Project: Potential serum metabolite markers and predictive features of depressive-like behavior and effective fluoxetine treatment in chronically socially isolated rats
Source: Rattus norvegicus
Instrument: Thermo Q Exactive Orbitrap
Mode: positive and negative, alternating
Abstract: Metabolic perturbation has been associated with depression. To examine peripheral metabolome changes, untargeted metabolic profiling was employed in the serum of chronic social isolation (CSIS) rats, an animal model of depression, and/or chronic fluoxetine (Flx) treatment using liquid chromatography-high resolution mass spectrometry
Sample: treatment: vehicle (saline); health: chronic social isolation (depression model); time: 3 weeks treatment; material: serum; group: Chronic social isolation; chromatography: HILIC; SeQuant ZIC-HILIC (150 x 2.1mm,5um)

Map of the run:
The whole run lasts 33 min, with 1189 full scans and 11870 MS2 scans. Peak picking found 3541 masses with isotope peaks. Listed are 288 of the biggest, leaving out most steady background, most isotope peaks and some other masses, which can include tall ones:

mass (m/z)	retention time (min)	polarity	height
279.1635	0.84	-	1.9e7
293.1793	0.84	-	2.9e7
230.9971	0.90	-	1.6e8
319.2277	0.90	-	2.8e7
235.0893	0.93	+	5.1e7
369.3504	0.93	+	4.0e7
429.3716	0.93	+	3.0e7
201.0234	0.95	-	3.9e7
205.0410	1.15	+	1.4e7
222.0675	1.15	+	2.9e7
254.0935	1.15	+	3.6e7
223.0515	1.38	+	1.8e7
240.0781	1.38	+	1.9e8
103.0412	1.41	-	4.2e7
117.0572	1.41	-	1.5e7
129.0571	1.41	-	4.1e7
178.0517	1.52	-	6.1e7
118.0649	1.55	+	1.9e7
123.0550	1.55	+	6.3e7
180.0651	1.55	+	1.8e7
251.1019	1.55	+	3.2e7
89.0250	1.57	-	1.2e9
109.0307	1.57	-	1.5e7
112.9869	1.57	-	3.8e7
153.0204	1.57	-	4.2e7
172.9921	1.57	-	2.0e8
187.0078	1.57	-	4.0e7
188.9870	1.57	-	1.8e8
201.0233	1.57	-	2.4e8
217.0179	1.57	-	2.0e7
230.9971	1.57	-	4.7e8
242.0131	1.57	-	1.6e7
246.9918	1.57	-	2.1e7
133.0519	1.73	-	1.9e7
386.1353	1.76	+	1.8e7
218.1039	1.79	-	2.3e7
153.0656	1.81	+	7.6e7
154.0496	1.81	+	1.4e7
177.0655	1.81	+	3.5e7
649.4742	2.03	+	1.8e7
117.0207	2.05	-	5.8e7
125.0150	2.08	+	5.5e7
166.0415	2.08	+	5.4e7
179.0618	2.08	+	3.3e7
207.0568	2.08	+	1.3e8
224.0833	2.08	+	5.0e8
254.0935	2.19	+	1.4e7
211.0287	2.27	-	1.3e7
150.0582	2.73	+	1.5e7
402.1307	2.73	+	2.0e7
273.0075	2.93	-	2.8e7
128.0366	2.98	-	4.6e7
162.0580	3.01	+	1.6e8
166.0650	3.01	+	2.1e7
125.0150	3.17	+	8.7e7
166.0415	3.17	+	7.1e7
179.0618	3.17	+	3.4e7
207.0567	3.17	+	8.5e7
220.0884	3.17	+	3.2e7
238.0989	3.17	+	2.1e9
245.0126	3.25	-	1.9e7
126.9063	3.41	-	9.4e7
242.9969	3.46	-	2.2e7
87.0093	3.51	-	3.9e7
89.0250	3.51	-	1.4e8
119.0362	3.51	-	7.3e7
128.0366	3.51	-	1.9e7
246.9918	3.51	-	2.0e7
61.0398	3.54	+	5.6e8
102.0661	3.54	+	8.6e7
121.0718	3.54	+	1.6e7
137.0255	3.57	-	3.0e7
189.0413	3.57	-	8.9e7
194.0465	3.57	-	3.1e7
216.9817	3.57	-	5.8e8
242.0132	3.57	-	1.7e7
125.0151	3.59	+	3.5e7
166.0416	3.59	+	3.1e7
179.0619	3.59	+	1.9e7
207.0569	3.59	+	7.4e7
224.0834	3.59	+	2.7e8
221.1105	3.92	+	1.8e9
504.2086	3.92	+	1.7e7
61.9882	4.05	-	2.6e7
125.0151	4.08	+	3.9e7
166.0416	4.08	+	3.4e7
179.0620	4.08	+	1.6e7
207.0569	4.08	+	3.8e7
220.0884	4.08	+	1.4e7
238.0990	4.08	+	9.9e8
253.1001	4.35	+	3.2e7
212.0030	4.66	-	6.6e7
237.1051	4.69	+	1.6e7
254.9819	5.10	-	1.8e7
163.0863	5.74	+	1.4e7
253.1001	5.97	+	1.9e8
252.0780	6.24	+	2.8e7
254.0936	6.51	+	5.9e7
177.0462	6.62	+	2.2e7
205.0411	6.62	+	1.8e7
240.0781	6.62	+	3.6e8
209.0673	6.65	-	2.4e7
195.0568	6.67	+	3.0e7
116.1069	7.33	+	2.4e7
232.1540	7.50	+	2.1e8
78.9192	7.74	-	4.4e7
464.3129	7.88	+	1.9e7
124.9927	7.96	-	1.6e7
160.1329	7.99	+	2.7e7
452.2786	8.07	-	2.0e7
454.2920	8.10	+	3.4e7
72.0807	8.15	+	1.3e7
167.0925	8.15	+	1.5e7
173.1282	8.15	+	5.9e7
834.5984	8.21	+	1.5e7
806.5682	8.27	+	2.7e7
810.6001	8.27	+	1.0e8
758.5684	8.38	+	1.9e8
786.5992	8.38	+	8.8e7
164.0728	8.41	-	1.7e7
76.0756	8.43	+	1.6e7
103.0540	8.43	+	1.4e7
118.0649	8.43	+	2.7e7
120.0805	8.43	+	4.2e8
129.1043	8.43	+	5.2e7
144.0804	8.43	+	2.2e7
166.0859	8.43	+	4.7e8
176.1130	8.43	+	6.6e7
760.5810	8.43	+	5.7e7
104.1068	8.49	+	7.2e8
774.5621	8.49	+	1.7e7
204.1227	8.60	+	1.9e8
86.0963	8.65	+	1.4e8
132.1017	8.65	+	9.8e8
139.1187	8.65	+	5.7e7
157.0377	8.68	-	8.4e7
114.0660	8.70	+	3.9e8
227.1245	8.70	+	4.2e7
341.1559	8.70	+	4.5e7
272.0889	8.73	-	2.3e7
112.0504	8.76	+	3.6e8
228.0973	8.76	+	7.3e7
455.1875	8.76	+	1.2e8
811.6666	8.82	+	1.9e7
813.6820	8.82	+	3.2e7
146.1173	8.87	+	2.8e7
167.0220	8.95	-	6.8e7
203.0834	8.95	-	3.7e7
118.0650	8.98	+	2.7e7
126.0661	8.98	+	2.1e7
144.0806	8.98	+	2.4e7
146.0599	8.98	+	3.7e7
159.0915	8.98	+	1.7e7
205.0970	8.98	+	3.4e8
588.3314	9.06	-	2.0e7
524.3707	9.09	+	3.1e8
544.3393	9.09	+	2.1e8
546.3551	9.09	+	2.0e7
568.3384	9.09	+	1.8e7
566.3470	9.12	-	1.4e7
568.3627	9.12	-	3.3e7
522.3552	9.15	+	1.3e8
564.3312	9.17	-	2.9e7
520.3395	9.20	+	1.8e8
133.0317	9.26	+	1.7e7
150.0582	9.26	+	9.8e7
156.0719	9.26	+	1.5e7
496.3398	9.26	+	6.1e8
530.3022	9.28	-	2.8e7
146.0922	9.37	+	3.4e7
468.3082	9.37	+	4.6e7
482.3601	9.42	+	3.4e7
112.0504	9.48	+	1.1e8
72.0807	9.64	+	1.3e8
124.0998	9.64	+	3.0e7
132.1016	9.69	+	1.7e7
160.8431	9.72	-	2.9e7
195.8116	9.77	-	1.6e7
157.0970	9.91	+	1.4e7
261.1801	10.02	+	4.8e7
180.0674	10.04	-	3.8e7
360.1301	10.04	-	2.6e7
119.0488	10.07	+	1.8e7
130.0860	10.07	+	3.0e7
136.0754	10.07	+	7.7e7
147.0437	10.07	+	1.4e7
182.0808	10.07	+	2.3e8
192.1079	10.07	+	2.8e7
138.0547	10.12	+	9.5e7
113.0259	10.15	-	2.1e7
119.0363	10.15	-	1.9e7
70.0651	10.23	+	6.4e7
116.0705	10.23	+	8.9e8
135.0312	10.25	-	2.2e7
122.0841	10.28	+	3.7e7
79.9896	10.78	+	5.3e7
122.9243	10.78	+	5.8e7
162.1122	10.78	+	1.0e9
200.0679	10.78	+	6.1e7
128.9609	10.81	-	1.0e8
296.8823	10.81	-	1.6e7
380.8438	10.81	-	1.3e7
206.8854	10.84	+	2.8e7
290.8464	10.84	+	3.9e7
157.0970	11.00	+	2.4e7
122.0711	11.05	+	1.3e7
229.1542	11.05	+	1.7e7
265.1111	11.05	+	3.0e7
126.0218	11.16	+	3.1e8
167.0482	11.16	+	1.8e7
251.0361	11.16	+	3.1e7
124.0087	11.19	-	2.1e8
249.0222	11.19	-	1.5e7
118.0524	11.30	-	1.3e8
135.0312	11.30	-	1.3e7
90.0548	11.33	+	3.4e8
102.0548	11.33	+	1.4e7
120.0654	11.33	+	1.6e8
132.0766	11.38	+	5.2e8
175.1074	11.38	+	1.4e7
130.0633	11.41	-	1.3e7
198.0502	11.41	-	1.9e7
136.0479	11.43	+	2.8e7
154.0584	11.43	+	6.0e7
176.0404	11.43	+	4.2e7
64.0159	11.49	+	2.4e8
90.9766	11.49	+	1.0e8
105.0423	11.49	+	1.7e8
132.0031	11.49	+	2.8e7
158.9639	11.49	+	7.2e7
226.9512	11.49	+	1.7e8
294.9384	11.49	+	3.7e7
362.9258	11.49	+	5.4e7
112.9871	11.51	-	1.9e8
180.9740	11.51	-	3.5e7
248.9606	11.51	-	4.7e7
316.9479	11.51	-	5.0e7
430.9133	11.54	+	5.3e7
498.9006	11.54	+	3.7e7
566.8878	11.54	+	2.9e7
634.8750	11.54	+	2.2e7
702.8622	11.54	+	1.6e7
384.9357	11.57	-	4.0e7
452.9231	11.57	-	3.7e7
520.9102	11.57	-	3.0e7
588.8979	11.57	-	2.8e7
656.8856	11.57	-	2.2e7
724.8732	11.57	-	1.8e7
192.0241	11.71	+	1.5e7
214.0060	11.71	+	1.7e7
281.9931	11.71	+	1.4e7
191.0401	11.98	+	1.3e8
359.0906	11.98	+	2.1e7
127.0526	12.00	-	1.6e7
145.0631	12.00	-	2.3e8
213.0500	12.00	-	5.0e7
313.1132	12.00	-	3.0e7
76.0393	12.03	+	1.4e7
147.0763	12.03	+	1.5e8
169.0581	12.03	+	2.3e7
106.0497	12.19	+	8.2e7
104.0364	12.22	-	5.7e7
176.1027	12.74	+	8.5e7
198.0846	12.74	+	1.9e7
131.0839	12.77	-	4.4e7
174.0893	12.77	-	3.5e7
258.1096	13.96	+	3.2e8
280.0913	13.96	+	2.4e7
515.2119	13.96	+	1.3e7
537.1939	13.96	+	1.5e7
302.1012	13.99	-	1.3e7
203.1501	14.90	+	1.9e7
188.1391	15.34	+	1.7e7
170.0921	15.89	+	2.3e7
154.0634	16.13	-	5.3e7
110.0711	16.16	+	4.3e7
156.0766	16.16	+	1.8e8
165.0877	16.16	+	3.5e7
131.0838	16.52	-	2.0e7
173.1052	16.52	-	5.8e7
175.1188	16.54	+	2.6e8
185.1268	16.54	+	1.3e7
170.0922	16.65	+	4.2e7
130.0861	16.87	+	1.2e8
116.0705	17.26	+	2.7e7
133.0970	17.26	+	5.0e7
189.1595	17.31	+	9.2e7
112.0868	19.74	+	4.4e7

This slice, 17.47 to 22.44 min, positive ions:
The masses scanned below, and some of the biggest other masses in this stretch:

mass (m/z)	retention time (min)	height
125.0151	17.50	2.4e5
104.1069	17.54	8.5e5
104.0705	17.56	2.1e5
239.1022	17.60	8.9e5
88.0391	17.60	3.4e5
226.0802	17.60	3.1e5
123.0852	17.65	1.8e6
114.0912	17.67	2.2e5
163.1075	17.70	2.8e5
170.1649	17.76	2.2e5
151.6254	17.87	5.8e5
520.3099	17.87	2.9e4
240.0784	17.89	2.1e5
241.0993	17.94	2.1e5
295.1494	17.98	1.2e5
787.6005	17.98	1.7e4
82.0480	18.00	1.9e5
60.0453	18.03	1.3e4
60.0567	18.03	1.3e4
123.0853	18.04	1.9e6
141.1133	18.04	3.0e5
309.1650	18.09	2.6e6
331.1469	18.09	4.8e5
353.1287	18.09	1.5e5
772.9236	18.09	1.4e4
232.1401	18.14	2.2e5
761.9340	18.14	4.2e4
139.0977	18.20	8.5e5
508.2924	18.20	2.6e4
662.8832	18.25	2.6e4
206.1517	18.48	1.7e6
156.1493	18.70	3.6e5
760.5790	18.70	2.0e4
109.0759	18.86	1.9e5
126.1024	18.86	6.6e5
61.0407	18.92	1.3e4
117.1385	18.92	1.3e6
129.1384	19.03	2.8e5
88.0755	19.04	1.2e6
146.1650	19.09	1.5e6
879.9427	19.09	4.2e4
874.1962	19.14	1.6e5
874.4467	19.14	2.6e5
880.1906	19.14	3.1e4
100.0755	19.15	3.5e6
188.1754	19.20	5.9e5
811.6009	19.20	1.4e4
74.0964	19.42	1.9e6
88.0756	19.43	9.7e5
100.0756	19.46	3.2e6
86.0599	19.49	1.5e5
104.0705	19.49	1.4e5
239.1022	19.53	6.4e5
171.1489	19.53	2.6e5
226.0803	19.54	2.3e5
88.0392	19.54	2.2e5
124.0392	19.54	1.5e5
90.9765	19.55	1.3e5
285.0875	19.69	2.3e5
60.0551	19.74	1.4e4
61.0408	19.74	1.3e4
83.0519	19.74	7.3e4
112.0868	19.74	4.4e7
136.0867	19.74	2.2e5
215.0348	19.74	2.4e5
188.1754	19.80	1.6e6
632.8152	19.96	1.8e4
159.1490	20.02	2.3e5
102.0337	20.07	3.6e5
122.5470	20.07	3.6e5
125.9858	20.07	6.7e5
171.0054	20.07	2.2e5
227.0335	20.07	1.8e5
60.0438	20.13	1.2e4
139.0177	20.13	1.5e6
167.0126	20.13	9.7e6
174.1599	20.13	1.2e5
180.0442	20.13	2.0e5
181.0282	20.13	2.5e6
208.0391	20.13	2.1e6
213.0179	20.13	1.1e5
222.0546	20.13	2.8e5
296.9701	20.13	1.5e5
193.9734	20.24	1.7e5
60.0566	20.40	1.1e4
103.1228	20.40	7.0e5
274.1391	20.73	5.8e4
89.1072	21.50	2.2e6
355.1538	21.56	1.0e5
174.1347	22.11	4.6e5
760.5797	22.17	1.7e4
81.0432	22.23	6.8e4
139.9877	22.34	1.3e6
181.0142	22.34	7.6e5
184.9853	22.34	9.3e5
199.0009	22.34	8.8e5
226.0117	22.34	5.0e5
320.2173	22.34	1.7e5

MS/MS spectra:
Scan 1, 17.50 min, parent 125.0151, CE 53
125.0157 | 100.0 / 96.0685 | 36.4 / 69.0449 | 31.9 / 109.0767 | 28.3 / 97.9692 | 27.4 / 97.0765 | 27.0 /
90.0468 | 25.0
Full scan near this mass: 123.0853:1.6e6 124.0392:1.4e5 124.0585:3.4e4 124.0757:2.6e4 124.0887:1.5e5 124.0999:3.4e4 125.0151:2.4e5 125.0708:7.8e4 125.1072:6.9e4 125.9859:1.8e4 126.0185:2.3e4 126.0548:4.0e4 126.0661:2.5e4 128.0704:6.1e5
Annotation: Ion formula C7H6Cl+; adduct and structure open. May be an in-source fragment.

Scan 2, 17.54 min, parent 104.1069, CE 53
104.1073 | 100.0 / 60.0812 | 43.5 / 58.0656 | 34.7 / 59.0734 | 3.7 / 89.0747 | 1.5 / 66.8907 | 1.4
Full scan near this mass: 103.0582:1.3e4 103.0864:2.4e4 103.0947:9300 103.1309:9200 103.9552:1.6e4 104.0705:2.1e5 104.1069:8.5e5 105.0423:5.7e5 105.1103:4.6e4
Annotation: Tentatively Choline, C[N+](C)(C)CCO (C5H14NO, [M]+).
Peak formulas, by exact mass:
58.0656 C3H8N+ loss of C2H6O
60.0812 C3H10N+ loss of C2H4O
104.1073 C5H14NO+ (precursor)
Chance of each structure for C5H14NO [M]+:
Choline, C[N+](C)(C)CCO, p=58%
none of these, p=42%

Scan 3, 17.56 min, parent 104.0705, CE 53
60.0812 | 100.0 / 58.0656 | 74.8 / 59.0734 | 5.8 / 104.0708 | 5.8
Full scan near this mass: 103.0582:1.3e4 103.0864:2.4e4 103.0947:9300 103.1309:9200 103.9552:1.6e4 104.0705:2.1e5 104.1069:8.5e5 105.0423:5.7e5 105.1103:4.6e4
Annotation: Ion C4H10NO2+, likely [M+H]+ of C4H9NO2; structure open. The spectrum may be mixed.
Peak formulas, by exact mass:
58.0656 C3H8N+ loss of CH2O2
60.0812 C3H10N+ loss of CO2
104.0708 C4H10NO2+ (precursor)

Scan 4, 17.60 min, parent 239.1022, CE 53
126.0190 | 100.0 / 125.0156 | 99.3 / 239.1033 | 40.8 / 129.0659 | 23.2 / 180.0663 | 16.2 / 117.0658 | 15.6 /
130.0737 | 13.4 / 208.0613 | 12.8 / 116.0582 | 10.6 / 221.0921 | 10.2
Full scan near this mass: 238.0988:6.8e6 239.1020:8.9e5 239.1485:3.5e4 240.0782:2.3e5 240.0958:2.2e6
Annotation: Ion formula C13H17ClNO+; adduct and structure open. What was isolated is the M+1 isotope of that ion.

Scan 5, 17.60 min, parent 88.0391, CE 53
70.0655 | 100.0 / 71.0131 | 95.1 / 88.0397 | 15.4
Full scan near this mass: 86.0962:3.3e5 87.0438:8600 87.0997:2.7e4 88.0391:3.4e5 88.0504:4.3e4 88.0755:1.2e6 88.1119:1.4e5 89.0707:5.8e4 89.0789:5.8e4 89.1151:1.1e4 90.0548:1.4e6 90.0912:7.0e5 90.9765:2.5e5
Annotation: Ion formula C3H6NO2+; adduct and structure open. The spectrum may be mixed.

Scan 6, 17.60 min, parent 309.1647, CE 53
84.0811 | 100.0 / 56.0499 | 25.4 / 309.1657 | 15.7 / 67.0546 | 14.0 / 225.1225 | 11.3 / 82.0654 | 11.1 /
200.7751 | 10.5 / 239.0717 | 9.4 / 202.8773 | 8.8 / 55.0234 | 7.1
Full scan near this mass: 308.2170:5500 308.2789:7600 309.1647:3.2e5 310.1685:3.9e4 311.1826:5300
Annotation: Tentatively fructosyl-lysine, NC(CCCCNCC(=O)C(O)C(O)C(O)CO)C(=O)O (C12H24N2O7, [M+H]+).
Peak formulas, by exact mass:
56.0499 C3H6N+
67.0546 C5H7+
82.0654 C5H8N+
84.0811 C5H10N+
309.1657 C12H25N2O7+ (precursor)
Chance of each structure for C12H24N2O7 [M+H]+:
fructosyl-lysine, NC(CCCCNCC(=O)C(O)C(O)C(O)CO)C(=O)O, p=64%
none of these, p=36%

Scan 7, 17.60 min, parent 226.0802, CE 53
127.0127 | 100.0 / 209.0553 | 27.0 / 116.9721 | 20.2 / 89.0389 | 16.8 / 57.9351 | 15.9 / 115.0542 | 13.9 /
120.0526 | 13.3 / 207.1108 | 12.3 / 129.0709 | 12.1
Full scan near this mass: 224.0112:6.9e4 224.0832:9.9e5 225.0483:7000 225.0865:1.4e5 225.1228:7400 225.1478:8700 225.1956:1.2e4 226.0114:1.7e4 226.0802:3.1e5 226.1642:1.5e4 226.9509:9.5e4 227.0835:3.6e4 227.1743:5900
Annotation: Ion formula C12H15ClNO+; adduct and structure open. What was isolated is the M+2 isotope of that ion.

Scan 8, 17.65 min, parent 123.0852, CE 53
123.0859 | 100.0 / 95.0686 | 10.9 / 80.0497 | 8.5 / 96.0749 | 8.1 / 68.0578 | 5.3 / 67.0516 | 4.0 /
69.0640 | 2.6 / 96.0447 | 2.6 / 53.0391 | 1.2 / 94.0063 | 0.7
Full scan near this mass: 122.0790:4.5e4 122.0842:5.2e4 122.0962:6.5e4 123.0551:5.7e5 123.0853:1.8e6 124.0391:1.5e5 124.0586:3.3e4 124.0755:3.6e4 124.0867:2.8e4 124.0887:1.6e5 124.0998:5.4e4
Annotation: Neutral losses: HCN to 96.0749. No formula scored well. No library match.

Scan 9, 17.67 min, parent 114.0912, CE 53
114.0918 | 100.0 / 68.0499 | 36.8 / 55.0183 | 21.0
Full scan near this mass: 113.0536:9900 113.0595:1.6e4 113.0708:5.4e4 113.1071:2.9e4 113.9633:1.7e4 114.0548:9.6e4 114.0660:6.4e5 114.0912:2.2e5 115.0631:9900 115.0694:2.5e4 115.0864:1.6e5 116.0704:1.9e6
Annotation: Ion formula C6H12NO+; adduct and structure open. A better scan would help confirm this. The spectrum may be mixed.
Peak formulas, by exact mass:
55.0183 C3H3O+ loss of C3H9N
68.0499 C4H6N+ loss of C2H6O
114.0918 C6H12NO+ (precursor)

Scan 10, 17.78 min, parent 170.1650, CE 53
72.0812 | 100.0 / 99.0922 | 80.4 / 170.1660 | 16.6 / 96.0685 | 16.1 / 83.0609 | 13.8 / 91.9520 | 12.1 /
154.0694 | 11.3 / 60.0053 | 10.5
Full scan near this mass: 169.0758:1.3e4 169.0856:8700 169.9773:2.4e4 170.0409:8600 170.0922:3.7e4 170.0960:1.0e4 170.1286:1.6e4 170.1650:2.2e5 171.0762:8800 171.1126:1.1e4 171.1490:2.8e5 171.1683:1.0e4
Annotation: Ion C9H20N3+, likely [M+H]+ of C9H19N3; structure open.
Peak formulas, by exact mass:
72.0812 C4H10N+ loss of C5H10N2
83.0609 C4H7N2+ loss of C5H13N
99.0922 C5H11N2+ loss of C4H9N
170.1660 C9H20N3+ (precursor)

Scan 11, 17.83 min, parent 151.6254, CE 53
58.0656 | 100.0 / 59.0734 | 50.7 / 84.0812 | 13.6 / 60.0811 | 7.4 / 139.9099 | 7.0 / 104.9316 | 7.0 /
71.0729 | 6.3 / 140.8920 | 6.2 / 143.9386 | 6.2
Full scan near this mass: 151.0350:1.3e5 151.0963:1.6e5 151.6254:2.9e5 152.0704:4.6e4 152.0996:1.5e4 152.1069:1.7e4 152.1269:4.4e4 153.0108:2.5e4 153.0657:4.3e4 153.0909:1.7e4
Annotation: No formula scored well. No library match.

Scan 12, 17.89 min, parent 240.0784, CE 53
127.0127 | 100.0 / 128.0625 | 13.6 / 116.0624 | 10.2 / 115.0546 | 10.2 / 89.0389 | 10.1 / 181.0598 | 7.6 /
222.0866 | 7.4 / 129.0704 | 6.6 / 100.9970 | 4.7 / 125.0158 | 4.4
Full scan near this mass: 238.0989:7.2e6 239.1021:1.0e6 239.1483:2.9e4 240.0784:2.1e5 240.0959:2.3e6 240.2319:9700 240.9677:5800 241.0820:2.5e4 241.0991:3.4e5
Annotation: No formula scored well. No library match. The spectrum may be mixed.

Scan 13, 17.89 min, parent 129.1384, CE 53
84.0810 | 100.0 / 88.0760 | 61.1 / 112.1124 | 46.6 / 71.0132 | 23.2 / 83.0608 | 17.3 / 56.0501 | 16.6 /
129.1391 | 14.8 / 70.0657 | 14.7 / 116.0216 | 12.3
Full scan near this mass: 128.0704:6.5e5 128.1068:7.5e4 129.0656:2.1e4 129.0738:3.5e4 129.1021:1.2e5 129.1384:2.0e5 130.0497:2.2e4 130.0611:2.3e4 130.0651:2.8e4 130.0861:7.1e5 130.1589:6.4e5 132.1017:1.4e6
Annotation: Ion C7H17N2+, likely [M+H]+ of C7H16N2; structure open. The spectrum may be mixed.
Peak formulas, by exact mass:
56.0501 C3H6N+ loss of C4H11N
70.0657 C4H8N+ loss of C3H9N
84.0810 C5H10N+ loss of C2H7N
112.1124 C7H14N+ loss of NH3
129.1391 C7H17N2+ (precursor)

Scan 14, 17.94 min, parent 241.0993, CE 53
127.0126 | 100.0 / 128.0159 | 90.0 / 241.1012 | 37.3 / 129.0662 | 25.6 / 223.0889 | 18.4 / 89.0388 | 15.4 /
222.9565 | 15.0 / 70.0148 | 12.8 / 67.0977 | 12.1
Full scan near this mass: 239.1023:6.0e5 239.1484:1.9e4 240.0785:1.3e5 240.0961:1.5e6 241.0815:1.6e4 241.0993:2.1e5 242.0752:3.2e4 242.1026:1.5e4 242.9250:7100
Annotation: Neutral losses: H2O to 223.0889. No formula scored well. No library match.

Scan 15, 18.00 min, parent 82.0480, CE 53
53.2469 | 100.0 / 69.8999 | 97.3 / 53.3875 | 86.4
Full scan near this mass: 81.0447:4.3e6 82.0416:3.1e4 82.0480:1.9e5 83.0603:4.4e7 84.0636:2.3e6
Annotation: Ion formula C4H5N2+; adduct and structure open. What was isolated is the M+1 isotope of that ion.

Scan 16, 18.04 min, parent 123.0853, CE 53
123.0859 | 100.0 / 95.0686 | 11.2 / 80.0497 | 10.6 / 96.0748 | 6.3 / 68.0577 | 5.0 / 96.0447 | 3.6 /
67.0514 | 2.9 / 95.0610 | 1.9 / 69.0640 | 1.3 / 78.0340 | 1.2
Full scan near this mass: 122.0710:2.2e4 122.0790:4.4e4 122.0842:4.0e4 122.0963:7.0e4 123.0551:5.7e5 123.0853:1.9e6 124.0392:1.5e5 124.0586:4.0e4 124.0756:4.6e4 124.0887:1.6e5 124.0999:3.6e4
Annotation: Neutral losses: HCN to 96.0748. No formula scored well. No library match.

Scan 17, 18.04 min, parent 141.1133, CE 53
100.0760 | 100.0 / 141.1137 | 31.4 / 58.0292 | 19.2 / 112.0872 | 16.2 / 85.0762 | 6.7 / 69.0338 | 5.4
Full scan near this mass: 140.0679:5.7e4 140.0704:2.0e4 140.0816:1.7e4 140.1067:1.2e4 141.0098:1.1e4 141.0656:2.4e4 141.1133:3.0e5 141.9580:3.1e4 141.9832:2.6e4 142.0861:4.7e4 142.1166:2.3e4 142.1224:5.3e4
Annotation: Ion formula probably C6H13N4+. Some main peaks are unassigned, so the spectrum may be mixed.

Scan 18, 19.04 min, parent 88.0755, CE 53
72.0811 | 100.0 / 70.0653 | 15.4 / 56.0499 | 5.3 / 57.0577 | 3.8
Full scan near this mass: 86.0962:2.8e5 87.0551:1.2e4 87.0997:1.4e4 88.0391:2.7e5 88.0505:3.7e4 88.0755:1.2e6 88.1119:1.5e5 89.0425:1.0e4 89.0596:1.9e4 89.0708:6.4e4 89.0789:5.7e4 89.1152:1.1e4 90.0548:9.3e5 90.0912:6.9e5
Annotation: Ion C4H10NO+, likely [M+H]+ of C4H9NO; structure open.

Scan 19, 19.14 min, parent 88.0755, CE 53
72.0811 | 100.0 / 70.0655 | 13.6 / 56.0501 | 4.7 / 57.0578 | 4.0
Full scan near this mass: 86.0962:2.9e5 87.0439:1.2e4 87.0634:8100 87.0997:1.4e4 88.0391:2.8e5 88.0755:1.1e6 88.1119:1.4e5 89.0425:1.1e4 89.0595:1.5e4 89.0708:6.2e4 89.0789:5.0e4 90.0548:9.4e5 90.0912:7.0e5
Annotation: Ion C4H10NO+, likely [M+H]+ of C4H9NO; structure open.

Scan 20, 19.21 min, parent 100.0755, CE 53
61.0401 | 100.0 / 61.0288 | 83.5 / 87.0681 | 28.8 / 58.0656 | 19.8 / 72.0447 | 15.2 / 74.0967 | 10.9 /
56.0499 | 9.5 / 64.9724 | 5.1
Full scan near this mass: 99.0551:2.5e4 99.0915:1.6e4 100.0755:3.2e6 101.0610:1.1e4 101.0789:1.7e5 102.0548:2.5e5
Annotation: Ion formula C5H10NO+; adduct and structure open. Some main peaks are unassigned, so the spectrum may be mixed.

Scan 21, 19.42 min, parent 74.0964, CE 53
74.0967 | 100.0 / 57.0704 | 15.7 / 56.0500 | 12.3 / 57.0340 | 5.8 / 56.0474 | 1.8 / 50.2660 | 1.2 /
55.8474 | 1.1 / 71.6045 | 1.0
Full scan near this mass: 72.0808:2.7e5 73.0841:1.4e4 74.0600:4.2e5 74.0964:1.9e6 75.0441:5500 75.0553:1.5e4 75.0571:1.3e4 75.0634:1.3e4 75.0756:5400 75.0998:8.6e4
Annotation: Ion formula C4H12N+; adduct and structure open.

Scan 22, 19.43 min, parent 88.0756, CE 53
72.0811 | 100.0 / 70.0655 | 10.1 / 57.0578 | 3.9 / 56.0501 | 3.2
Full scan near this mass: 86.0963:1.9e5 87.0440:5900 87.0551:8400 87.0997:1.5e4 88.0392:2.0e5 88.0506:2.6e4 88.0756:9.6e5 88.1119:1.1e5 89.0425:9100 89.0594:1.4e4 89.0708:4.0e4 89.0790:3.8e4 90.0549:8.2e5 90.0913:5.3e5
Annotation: Ion C4H10NO+, likely [M+H]+ of C4H9NO; structure open.

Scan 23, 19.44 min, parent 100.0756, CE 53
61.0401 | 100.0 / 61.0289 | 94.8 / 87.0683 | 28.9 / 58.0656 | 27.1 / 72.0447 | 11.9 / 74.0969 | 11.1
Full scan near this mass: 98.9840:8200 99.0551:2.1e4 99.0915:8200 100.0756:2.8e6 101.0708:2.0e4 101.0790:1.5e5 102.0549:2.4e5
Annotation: Ion formula C5H10NO+; adduct and structure open. Some main peaks are unassigned, so the spectrum may be mixed.

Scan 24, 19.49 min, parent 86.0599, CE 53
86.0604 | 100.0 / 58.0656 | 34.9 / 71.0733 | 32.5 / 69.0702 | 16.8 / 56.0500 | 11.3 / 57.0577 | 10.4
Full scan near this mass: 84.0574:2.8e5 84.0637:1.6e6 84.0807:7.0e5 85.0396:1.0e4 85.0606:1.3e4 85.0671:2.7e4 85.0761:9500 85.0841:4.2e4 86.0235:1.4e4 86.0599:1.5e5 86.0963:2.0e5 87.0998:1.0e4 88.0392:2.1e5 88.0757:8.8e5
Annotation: Ion C4H8NO+, likely [M+H]+ of C4H7NO; structure open. The spectrum may be mixed.
Peak formulas, by exact mass:
56.0500 C3H6N+ loss of CH2O
58.0656 C3H8N+ loss of CO
86.0604 C4H8NO+ (precursor)
Chance of each structure for C4H7NO [M+H]+:
2-Pyrrolidinone, OC1=NCCC1, p=13%
1-(aziridin-1-yl)ethanone, CC(=O)N1CC1, p=4%
none of these, p=83%

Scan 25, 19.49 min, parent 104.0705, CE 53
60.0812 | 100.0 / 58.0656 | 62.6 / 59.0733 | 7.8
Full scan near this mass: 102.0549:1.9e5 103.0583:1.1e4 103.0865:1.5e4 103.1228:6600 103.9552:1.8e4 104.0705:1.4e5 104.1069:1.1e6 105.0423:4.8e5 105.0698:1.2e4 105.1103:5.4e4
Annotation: Ion C4H10NO2+, likely [M+H]+ of C4H9NO2; structure open. The spectrum may be mixed.
Peak formulas, by exact mass:
58.0656 C3H8N+ loss of CH2O2
60.0812 C3H10N+ loss of CO2

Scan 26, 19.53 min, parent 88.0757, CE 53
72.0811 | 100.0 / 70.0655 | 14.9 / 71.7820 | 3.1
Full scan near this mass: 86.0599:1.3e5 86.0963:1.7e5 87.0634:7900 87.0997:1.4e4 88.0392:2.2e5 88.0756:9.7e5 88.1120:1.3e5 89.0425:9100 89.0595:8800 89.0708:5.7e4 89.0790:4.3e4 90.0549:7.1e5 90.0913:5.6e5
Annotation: Ion C4H10NO+, likely [M+H]+ of C4H9NO; structure open.

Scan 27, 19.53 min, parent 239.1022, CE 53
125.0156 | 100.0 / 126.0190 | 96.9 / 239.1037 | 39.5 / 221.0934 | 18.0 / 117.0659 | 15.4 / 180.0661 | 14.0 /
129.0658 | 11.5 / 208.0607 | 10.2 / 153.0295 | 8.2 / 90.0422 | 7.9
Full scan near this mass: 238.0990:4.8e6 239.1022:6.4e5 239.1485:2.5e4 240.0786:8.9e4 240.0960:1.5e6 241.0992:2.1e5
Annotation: Ion formula C13H17ClNO+; adduct and structure open. What was isolated is the M+1 isotope of that ion.

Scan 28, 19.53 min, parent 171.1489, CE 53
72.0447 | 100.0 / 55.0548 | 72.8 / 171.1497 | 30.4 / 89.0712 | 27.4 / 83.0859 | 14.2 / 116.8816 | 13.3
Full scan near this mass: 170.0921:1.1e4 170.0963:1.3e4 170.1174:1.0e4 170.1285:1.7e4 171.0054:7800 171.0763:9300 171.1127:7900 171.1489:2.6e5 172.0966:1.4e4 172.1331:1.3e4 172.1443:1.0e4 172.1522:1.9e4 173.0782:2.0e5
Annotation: Tentatively 3-Cyclohexyl-1,1-dimethylurea, CN(C)C(=O)NC1CCCCC1 (C9H18N2O, [M+H]+).
Peak formulas, by exact mass:
55.0548 C4H7+
72.0447 C3H6NO+ loss of C6H13N
83.0859 C6H11+ loss of C3H8N2O
89.0712 C3H9N2O+ loss of C6H10
171.1497 C9H19N2O+ (precursor)
Chance of each structure for C9H18N2O [M+H]+:
3-Cyclohexyl-1,1-dimethylurea, CN(C)C(=O)NC1CCCCC1, p=52%
none of these, p=48%

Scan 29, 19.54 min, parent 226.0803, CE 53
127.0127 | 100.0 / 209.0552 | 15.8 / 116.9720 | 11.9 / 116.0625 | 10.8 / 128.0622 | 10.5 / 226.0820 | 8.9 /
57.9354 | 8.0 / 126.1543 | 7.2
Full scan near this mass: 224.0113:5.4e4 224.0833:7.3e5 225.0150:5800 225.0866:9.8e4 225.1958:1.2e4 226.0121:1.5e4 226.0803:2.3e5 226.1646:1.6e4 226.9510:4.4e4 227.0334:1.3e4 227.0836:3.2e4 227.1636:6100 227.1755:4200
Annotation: Ion formula C12H15ClNO+; adduct and structure open. What was isolated is the M+2 isotope of that ion.

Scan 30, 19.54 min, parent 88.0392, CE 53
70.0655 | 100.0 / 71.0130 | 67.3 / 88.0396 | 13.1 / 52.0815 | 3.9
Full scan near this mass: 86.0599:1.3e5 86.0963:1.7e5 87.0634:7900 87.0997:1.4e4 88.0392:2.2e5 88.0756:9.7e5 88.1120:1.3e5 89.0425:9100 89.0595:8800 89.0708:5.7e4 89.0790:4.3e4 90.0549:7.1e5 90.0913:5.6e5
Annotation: Ion formula C3H6NO2+; adduct and structure open. The spectrum may be mixed.

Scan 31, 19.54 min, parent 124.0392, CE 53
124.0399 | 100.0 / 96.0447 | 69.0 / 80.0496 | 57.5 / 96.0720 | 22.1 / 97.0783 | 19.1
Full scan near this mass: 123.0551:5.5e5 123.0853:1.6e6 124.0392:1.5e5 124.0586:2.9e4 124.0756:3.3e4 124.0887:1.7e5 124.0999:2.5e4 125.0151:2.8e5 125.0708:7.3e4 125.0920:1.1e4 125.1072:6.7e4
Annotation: Tentatively nicotinic acid, O=C(O)c1cccnc1 or a related isomer (C6H5NO2, [M+H]+). Class: Pyridines and derivatives. The spectrum may be mixed.
Peak formulas, by exact mass:
80.0496 C5H6N+ loss of CO2
96.0447 C5H6NO+ loss of CO
124.0399 C6H6NO2+ (precursor)
Chance of each structure for C6H5NO2 [M+H]+:
nicotinic acid, O=C(O)c1cccnc1, p=48%
Isonicotinic acid, O=C(O)c1ccncc1, p=20%
none of these, p=32%

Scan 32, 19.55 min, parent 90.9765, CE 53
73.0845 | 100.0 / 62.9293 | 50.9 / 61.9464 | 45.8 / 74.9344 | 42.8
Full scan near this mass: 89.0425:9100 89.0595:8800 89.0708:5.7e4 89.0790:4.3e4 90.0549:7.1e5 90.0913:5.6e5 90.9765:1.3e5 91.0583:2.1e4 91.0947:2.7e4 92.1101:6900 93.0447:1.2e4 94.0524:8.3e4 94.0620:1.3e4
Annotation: Likely salt cluster ion.

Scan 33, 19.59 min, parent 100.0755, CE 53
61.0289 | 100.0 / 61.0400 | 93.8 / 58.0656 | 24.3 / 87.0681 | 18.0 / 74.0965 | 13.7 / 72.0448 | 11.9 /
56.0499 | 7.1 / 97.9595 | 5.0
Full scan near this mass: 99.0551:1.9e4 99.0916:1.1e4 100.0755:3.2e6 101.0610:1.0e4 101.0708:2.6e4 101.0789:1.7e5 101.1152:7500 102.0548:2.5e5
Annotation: Ion formula C5H10NO+; adduct and structure open. Some main peaks are unassigned, so the spectrum may be mixed.

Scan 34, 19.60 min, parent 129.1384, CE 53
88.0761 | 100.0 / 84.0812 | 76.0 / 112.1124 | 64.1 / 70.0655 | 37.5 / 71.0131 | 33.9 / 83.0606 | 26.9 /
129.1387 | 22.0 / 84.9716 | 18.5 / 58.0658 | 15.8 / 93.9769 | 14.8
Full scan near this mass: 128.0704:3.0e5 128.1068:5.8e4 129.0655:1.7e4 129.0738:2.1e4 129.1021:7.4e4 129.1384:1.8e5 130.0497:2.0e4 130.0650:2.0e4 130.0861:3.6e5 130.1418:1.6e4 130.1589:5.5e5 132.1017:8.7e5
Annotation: Ion C7H17N2+, likely [M+H]+ of C7H16N2; structure open.

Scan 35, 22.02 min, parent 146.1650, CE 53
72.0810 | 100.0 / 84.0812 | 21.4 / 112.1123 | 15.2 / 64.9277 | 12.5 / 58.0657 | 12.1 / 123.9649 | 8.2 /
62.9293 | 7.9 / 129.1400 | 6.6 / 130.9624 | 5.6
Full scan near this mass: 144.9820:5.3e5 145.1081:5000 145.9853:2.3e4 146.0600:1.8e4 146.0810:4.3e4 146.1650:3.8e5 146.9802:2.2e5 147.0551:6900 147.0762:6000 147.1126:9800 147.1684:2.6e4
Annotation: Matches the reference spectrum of spermidine. Formula C7H19N3, ion [M+H]+, structure NCCCCNCCCN.
Peak formulas, by exact mass:
58.0657 C3H8N+ loss of C4H12N2
72.0810 C4H10N+ from *CCCCN

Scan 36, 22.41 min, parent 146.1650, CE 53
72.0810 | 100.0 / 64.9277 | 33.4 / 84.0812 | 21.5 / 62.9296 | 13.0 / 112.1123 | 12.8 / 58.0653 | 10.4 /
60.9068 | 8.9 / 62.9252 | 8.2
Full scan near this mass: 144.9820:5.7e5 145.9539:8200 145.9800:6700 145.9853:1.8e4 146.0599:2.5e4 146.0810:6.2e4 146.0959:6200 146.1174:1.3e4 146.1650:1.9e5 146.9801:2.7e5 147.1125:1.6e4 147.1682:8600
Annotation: [M+H]+ of spermidine (C7H19N3); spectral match. NCCCCNCCCN.
Peak formulas, by exact mass:
58.0653 C3H8N+ loss of C4H12N2
72.0810 C4H10N+ from *CCCCN

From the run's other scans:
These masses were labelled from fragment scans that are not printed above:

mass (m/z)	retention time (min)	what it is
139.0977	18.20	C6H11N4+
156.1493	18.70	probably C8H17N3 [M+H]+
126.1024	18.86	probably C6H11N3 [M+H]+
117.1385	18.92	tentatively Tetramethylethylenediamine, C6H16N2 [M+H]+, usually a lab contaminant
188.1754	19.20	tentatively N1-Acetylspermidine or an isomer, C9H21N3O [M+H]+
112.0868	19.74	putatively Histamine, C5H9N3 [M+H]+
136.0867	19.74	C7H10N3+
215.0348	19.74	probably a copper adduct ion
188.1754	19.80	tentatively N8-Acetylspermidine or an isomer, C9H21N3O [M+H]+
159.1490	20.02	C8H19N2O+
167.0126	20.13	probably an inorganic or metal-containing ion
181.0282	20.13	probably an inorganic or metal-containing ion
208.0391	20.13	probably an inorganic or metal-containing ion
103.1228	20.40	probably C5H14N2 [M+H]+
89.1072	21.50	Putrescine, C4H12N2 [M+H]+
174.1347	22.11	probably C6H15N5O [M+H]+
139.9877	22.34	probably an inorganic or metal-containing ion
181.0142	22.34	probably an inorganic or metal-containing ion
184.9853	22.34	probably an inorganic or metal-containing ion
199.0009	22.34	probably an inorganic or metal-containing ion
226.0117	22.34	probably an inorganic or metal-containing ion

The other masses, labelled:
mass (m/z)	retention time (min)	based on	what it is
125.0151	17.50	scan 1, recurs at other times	probably C7H6Cl+ (perhaps background, or a peak's tail)
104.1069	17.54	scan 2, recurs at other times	tentatively Choline, C5H14NO [M]+ (perhaps background, or a peak's tail)
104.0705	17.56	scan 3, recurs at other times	probably C4H9NO2 [M+H]+ (the spectrum may be mixed) (perhaps background, or a peak's tail)
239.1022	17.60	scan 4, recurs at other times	perhaps an isotope peak of C13H17ClNO+ (perhaps background, or a peak's tail)
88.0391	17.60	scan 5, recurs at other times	probably C3H6NO2+ (the spectrum may be mixed) (perhaps background, or a peak's tail)
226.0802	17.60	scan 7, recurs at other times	perhaps an isotope peak of C12H15ClNO+ (perhaps background, or a peak's tail)
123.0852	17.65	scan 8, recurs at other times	no label (perhaps background, or a peak's tail)
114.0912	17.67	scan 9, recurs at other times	probably C6H12NO+ (the spectrum may be mixed) (perhaps background, or a peak's tail)
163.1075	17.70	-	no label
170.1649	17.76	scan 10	probably C9H19N3 [M+H]+
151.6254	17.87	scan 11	no label
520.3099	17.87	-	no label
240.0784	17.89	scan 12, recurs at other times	no label (perhaps background, or a peak's tail)
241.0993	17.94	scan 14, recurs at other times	no label (perhaps background, or a peak's tail)
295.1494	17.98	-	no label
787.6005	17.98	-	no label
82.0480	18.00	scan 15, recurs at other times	perhaps an isotope peak of C4H5N2+ (perhaps background, or a peak's tail)
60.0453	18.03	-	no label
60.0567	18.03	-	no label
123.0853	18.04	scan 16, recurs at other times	no label (perhaps background, or a peak's tail)
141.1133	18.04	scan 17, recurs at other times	tentatively C6H13N4+ (the spectrum may be mixed) (perhaps background, or a peak's tail)
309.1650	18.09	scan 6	tentatively fructosyl-lysine, C12H24N2O7 [M+H]+
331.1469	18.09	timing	probably [M+Na]+ of the molecule that gives 309.1650 (tentatively fructosyl-lysine)
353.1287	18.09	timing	probably [M+2Na-H]+ of the molecule that gives 309.1650 (tentatively fructosyl-lysine)
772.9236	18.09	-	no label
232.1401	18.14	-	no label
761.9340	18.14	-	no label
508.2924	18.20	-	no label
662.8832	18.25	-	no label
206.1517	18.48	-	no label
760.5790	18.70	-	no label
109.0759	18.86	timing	probably [M+H-NH3]+ of the molecule that gives 126.1024 (C6H11N3)
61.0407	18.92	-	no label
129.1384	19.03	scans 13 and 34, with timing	probably [M+H-NH3]+ of the molecule that gives 146.1650 (putatively spermidine)
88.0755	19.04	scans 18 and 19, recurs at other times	probably C4H9NO [M+H]+ (perhaps background, or a peak's tail)
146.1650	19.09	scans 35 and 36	putatively spermidine, C7H19N3 [M+H]+
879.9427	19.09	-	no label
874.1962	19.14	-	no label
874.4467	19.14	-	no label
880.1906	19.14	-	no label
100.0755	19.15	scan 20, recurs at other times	probably C5H10NO+ (the spectrum may be mixed) (perhaps background, or a peak's tail)
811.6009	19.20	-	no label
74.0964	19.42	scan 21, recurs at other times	probably C4H12N+ (perhaps background, or a peak's tail)
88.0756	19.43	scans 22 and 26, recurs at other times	probably C4H9NO [M+H]+ (perhaps background, or a peak's tail)
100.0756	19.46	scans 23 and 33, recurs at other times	probably C5H10NO+ (the spectrum may be mixed) (perhaps background, or a peak's tail)
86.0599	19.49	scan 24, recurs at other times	probably C4H7NO [M+H]+ (the spectrum may be mixed) (perhaps background, or a peak's tail)
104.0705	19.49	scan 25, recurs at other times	probably C4H9NO2 [M+H]+ (the spectrum may be mixed) (perhaps background, or a peak's tail)
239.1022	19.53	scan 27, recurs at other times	perhaps an isotope peak of C13H17ClNO+ (perhaps background, or a peak's tail)
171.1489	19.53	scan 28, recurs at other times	tentatively 3-Cyclohexyl-1,1-dimethylurea, C9H18N2O [M+H]+ (perhaps background, or a peak's tail)
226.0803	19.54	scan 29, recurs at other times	perhaps an isotope peak of C12H15ClNO+ (perhaps background, or a peak's tail)
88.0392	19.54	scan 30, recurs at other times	probably C3H6NO2+ (the spectrum may be mixed) (perhaps background, or a peak's tail)
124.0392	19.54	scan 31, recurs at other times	tentatively nicotinic acid or an isomer, C6H5NO2 [M+H]+ (the spectrum may be mixed) (perhaps background, or a peak's tail)
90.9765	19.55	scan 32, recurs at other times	probably a salt cluster ion (perhaps background, or a peak's tail)
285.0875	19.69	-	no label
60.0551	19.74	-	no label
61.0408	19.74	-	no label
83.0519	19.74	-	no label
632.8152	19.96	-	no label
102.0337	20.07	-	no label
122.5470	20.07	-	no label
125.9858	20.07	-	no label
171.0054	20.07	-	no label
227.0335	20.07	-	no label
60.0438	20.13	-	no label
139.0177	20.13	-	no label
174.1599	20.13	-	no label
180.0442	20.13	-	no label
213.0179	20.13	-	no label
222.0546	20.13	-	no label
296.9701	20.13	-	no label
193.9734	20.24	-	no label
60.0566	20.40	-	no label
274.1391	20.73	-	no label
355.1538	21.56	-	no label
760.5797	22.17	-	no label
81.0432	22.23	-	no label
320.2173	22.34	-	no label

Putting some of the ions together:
- At 18.09 min, 3 masses probably come from one molecule, tentatively fructosyl-lysine (C12H24N2O7): 309.1650 [M+H]+, 331.1469 [M+Na]+ and 353.1287 [M+2Na-H]+.
- At 18.86 min, 2 masses probably come from one molecule, C6H11N3: 126.1024 [M+H]+ and 109.0759 [M+H-NH3]+.
- At 19.09 min, 2 masses probably come from one molecule, putatively spermidine (C7H19N3): 146.1650 [M+H]+ and 129.1384 [M+H-NH3]+.